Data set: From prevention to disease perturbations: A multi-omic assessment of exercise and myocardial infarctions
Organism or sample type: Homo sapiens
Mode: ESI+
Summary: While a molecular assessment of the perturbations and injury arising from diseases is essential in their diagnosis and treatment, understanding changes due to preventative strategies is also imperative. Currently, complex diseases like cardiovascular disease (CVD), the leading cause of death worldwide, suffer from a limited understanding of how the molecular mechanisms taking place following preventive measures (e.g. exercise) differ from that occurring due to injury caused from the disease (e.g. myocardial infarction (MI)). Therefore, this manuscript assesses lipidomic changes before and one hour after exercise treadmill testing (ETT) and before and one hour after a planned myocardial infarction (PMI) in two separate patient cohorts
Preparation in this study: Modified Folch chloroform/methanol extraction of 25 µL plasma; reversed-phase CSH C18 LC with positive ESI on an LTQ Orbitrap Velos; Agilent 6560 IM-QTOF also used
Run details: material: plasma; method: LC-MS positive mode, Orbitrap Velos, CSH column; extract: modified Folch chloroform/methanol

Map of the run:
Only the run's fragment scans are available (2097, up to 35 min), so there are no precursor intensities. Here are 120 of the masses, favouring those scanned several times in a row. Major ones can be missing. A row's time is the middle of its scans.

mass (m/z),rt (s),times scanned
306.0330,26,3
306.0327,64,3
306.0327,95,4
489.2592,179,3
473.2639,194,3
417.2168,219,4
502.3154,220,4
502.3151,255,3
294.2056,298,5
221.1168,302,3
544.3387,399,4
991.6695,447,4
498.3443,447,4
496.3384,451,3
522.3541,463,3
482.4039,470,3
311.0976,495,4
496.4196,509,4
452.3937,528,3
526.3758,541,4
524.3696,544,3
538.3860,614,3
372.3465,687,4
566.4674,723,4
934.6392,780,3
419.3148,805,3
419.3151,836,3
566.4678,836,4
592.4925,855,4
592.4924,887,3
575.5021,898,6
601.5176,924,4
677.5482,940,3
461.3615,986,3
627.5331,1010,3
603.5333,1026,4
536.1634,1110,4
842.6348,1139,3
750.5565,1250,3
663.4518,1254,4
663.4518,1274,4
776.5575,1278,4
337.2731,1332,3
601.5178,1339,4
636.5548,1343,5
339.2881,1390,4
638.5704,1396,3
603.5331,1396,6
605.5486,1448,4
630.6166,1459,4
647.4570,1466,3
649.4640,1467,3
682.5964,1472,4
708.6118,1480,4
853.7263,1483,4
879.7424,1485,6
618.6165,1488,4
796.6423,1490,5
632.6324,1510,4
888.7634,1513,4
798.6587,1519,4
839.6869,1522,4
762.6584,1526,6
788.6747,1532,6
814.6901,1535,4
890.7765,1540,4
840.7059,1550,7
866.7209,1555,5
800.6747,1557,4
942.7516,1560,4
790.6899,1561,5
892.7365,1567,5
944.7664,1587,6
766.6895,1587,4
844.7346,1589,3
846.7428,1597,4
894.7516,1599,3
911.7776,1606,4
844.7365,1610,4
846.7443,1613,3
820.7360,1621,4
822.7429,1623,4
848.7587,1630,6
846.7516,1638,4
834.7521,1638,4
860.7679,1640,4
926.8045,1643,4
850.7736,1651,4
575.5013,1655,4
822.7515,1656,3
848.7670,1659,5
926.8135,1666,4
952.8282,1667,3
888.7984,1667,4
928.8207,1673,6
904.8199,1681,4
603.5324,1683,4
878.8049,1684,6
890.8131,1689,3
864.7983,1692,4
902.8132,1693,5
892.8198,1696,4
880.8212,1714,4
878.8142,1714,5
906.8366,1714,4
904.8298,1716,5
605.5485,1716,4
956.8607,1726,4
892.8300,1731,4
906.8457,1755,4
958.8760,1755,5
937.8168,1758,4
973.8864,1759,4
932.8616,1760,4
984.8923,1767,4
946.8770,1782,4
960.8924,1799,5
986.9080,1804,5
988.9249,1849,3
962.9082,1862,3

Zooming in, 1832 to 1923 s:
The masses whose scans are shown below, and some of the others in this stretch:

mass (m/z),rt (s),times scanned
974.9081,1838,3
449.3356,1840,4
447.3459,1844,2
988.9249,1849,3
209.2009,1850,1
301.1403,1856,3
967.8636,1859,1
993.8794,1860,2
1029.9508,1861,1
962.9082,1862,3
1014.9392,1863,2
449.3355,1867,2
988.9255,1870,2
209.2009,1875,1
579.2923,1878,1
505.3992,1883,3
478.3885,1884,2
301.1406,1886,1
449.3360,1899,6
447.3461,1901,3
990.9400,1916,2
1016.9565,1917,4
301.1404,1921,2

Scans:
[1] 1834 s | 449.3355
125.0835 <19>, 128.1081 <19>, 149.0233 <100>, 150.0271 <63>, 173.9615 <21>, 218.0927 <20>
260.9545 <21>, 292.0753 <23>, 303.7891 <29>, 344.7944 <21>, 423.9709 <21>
Ion formula probably C26H45N2O4+. A better scan would help confirm this.

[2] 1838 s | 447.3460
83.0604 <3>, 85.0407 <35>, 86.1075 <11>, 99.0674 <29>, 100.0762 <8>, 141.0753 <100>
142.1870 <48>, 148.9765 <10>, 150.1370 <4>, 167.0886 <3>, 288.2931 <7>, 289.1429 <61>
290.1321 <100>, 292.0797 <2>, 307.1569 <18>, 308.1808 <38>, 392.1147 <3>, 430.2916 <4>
Ion formula probably C28H47O4+. A better scan would help confirm this. Much of the strong signal is not assigned to this ion.

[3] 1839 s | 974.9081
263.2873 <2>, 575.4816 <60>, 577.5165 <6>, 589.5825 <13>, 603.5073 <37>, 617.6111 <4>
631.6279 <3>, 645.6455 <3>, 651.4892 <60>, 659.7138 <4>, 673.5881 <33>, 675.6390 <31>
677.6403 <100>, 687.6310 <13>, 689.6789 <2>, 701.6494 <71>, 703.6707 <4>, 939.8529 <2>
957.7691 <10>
Ion formula C62H120NO6+; adduct and structure open.

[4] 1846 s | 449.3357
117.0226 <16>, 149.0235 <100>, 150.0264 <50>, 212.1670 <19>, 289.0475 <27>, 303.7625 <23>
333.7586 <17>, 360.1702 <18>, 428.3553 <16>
Ion formula probably C26H45N2O4+.

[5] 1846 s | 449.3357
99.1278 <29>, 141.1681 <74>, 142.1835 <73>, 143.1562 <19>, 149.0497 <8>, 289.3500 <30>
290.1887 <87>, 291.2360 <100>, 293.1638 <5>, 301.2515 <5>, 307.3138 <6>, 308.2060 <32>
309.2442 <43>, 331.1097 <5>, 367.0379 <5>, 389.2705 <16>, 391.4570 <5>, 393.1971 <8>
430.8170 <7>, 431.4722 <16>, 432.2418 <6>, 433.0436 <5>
Ion formula probably C26H45N2O4+. A better scan would help confirm this. Much of the strong signal is not assigned to this ion.

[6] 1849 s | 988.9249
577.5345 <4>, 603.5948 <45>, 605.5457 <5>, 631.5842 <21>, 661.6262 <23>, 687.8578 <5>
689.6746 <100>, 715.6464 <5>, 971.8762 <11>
Ion formula probably C63H122NO6+.

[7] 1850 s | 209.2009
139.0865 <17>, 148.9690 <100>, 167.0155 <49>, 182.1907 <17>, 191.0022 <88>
Neutral losses: HCN to 182.1907.

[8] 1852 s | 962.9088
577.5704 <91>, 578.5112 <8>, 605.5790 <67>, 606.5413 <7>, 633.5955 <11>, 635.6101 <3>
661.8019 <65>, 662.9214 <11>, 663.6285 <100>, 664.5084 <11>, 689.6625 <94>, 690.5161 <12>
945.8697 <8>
Ion formula C61H120NO6+; adduct and structure open. A better scan would help confirm this.

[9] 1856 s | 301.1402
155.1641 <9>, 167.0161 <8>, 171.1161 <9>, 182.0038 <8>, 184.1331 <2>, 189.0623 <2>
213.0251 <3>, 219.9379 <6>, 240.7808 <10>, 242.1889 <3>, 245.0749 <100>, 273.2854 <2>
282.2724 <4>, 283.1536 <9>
Ion formula probably C16H22NaO4+. A better scan would help confirm this.

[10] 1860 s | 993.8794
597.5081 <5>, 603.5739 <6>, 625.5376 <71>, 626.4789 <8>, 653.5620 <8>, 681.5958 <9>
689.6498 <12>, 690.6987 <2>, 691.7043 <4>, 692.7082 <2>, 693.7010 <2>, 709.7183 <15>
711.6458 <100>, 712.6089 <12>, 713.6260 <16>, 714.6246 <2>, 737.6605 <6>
Ion formula C63H118NaO6+; adduct and structure open. A better scan would help confirm this.

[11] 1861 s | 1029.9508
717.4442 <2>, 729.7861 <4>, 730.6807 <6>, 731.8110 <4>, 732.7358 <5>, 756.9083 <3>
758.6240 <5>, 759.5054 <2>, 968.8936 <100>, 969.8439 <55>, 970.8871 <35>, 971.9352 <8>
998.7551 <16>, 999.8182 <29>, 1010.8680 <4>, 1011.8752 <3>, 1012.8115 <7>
Ion formula probably C65H125N2O6+. This ion alone may not settle the call.

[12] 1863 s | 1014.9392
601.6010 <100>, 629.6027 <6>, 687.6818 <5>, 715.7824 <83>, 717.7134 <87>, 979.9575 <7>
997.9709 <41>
Ion formula probably C65H124NO6+.

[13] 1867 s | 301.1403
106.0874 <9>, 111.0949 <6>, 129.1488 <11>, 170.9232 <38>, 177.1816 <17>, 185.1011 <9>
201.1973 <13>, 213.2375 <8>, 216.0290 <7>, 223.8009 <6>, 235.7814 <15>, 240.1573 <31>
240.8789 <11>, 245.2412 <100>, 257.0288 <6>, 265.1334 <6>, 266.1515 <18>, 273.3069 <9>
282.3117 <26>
Ion formula probably C16H22NaO4+. A better scan would help confirm this.

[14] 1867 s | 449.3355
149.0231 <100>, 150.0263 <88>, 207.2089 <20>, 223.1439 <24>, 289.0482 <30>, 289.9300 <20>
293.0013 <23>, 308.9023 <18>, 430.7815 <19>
Ion formula probably C26H45N2O4+. A better scan would help confirm this.

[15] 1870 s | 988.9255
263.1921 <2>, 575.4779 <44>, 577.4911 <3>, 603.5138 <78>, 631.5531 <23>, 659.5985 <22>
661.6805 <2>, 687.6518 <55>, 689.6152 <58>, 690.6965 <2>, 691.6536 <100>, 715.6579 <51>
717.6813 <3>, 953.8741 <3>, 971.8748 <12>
Ion formula C63H122NO6+; adduct and structure open.

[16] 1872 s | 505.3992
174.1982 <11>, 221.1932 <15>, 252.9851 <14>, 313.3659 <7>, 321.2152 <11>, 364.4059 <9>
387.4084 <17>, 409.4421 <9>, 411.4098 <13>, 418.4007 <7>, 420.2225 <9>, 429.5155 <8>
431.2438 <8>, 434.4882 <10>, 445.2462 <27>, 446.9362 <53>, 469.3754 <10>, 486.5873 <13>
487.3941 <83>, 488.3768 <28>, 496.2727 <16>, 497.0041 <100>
Ion formula probably C30H53N2O4+. Much of the strong signal is not assigned to this ion.

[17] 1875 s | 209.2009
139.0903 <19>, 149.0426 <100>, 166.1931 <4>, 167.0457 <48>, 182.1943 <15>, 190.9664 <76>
Reads as siloxane background ion. A better scan would help confirm this.

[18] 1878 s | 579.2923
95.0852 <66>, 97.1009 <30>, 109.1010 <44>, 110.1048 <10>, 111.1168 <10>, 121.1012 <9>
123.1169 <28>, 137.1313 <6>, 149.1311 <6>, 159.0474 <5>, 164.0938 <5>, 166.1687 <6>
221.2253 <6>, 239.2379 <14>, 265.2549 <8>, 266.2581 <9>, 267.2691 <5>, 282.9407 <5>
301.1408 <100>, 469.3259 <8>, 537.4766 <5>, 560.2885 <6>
Ion formula probably C32H44NaO8+.
Peak formulas, by exact mass:
- 301.1408 = C16H22NaO4+
- 267.2691 = C18H35O+
- 221.2253 = C16H29+
- 123.1169 = C9H15+
- 121.1012 = C9H13+
- 111.1168 = C8H15+
- 109.1010 = C8H13+
- 97.1009 = C7H13+
- 95.0852 = C7H11+

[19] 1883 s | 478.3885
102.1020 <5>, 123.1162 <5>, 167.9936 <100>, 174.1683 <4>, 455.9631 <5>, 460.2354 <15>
Ion formula probably C29H52NO4+. A better scan would help confirm this.

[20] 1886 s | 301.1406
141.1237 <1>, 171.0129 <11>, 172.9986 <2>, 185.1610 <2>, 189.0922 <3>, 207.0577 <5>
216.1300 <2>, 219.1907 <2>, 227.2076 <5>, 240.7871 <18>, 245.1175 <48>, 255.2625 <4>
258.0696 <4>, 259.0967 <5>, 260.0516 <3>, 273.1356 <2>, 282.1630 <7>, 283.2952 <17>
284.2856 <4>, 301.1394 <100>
Ion formula probably C16H22NaO4+. A better scan would help confirm this.

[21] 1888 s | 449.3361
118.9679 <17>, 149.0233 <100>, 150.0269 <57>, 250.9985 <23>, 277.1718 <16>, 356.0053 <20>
Ion formula probably C26H45N2O4+.

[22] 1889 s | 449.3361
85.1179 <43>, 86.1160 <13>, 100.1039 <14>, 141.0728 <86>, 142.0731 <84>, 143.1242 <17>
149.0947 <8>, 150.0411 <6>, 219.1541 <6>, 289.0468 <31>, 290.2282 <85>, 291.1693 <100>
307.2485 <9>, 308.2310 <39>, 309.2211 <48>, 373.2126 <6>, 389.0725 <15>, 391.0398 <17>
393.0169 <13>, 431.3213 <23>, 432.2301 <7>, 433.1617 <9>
Ion formula probably C26H45N2O4+. Much of the strong signal is not assigned to this ion.

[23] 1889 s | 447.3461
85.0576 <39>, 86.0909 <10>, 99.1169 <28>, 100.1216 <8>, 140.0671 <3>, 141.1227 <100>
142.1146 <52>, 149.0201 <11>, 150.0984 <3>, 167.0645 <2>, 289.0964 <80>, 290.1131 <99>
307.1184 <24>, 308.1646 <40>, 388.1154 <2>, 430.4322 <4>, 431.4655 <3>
Ion formula probably C28H47O4+. Much of the strong signal is not assigned to this ion.

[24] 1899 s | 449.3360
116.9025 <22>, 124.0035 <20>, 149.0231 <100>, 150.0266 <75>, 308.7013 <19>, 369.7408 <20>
Ion formula probably C26H45N2O4+.

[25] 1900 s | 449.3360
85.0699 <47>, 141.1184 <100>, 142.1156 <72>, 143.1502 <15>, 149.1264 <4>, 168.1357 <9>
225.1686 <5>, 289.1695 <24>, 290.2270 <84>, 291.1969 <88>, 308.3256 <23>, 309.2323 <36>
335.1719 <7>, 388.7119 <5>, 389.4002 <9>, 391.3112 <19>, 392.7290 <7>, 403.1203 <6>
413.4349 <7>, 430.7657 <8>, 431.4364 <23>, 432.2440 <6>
Ion formula probably C26H45N2O4+. A better scan would help confirm this. Much of the strong signal is not assigned to this ion.

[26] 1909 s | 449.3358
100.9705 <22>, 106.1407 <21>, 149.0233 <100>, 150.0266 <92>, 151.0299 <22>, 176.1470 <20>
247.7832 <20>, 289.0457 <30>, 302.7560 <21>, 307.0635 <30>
Ion formula probably C26H45N2O4+. A better scan would help confirm this.

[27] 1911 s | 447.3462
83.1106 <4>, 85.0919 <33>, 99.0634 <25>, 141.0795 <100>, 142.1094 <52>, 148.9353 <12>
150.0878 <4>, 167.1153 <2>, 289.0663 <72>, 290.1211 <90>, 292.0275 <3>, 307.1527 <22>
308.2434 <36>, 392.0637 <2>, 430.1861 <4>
Ion formula probably C28H47O4+. A better scan would help confirm this. Much of the strong signal is not assigned to this ion.

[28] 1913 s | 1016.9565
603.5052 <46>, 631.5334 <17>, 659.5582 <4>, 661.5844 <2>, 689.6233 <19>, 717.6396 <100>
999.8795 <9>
Ion formula probably C65H126NO6+.
Peak formulas, by exact mass:
- 717.6396 = C46H85O5+

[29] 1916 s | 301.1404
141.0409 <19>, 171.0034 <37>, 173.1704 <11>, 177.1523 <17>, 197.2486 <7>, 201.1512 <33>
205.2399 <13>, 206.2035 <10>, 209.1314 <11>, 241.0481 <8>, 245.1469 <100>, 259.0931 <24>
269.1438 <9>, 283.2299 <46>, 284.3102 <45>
Ion formula probably C16H22NaO4+. A better scan would help confirm this.

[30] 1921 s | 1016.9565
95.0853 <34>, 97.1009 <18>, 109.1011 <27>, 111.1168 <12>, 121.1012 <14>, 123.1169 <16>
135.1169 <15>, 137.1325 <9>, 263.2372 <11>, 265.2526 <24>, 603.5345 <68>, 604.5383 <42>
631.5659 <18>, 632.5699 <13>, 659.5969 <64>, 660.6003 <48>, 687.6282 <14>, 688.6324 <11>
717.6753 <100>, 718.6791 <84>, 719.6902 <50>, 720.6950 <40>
Lipid: TG 62:2 (C65H122O6, [M+NH4]+).
Peak formulas, by exact mass:
- 719.6902 = C47H91O4+
- 717.6753 = C47H89O4+
- 687.6282 = C45H83O4+
- 659.5969 = C43H79O4+
- 631.5659 = C41H75O4+
- 603.5345 = C39H71O4+
- 265.2526 = C18H33O+
- 263.2372 = C18H31O+
- 137.1325 = C10H17+
- 135.1169 = C10H15+
- 123.1169 = C9H15+
- 121.1012 = C9H13+
- 111.1168 = C8H15+
- 109.1011 = C8H13+
- 97.1009 = C7H13+
- 95.0853 = C7H11+

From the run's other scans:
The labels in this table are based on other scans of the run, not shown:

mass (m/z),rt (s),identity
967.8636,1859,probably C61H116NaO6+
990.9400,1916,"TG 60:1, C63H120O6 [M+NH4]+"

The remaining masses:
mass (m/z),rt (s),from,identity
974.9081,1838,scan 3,probably C62H120NO6+
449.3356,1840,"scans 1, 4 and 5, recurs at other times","tentatively C26H45N2O4+ (perhaps background, or a peak's tail)"
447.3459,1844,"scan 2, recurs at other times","tentatively C28H47O4+ (the spectrum may be mixed) (perhaps background, or a peak's tail)"
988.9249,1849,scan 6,tentatively C63H122NO6+
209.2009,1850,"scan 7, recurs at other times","unknown (perhaps background, or a peak's tail)"
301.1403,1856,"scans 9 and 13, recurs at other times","tentatively C16H22NaO4+ (perhaps background, or a peak's tail)"
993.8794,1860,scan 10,probably C63H118NaO6+
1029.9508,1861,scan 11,tentatively C65H125N2O6+
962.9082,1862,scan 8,probably C61H120NO6+
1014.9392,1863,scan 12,tentatively C65H124NO6+
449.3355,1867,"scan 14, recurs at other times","tentatively C26H45N2O4+ (perhaps background, or a peak's tail)"
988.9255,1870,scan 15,probably C63H122NO6+
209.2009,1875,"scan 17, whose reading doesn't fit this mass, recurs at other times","unknown (perhaps background, or a peak's tail)"
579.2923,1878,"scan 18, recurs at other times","tentatively C32H44NaO8+ (perhaps background, or a peak's tail)"
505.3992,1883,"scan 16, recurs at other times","tentatively C30H53N2O4+ (the spectrum may be mixed) (perhaps background, or a peak's tail)"
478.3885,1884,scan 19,tentatively C29H52NO4+
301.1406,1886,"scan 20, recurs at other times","tentatively C16H22NaO4+ (perhaps background, or a peak's tail)"
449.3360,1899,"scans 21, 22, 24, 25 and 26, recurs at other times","tentatively C26H45N2O4+ (perhaps background, or a peak's tail)"
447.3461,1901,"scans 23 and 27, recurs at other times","tentatively C28H47O4+ (the spectrum may be mixed) (perhaps background, or a peak's tail)"
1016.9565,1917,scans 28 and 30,"TG 62:2, C65H122O6 [M+NH4]+"
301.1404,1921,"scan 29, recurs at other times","tentatively C16H22NaO4+ (perhaps background, or a peak's tail)"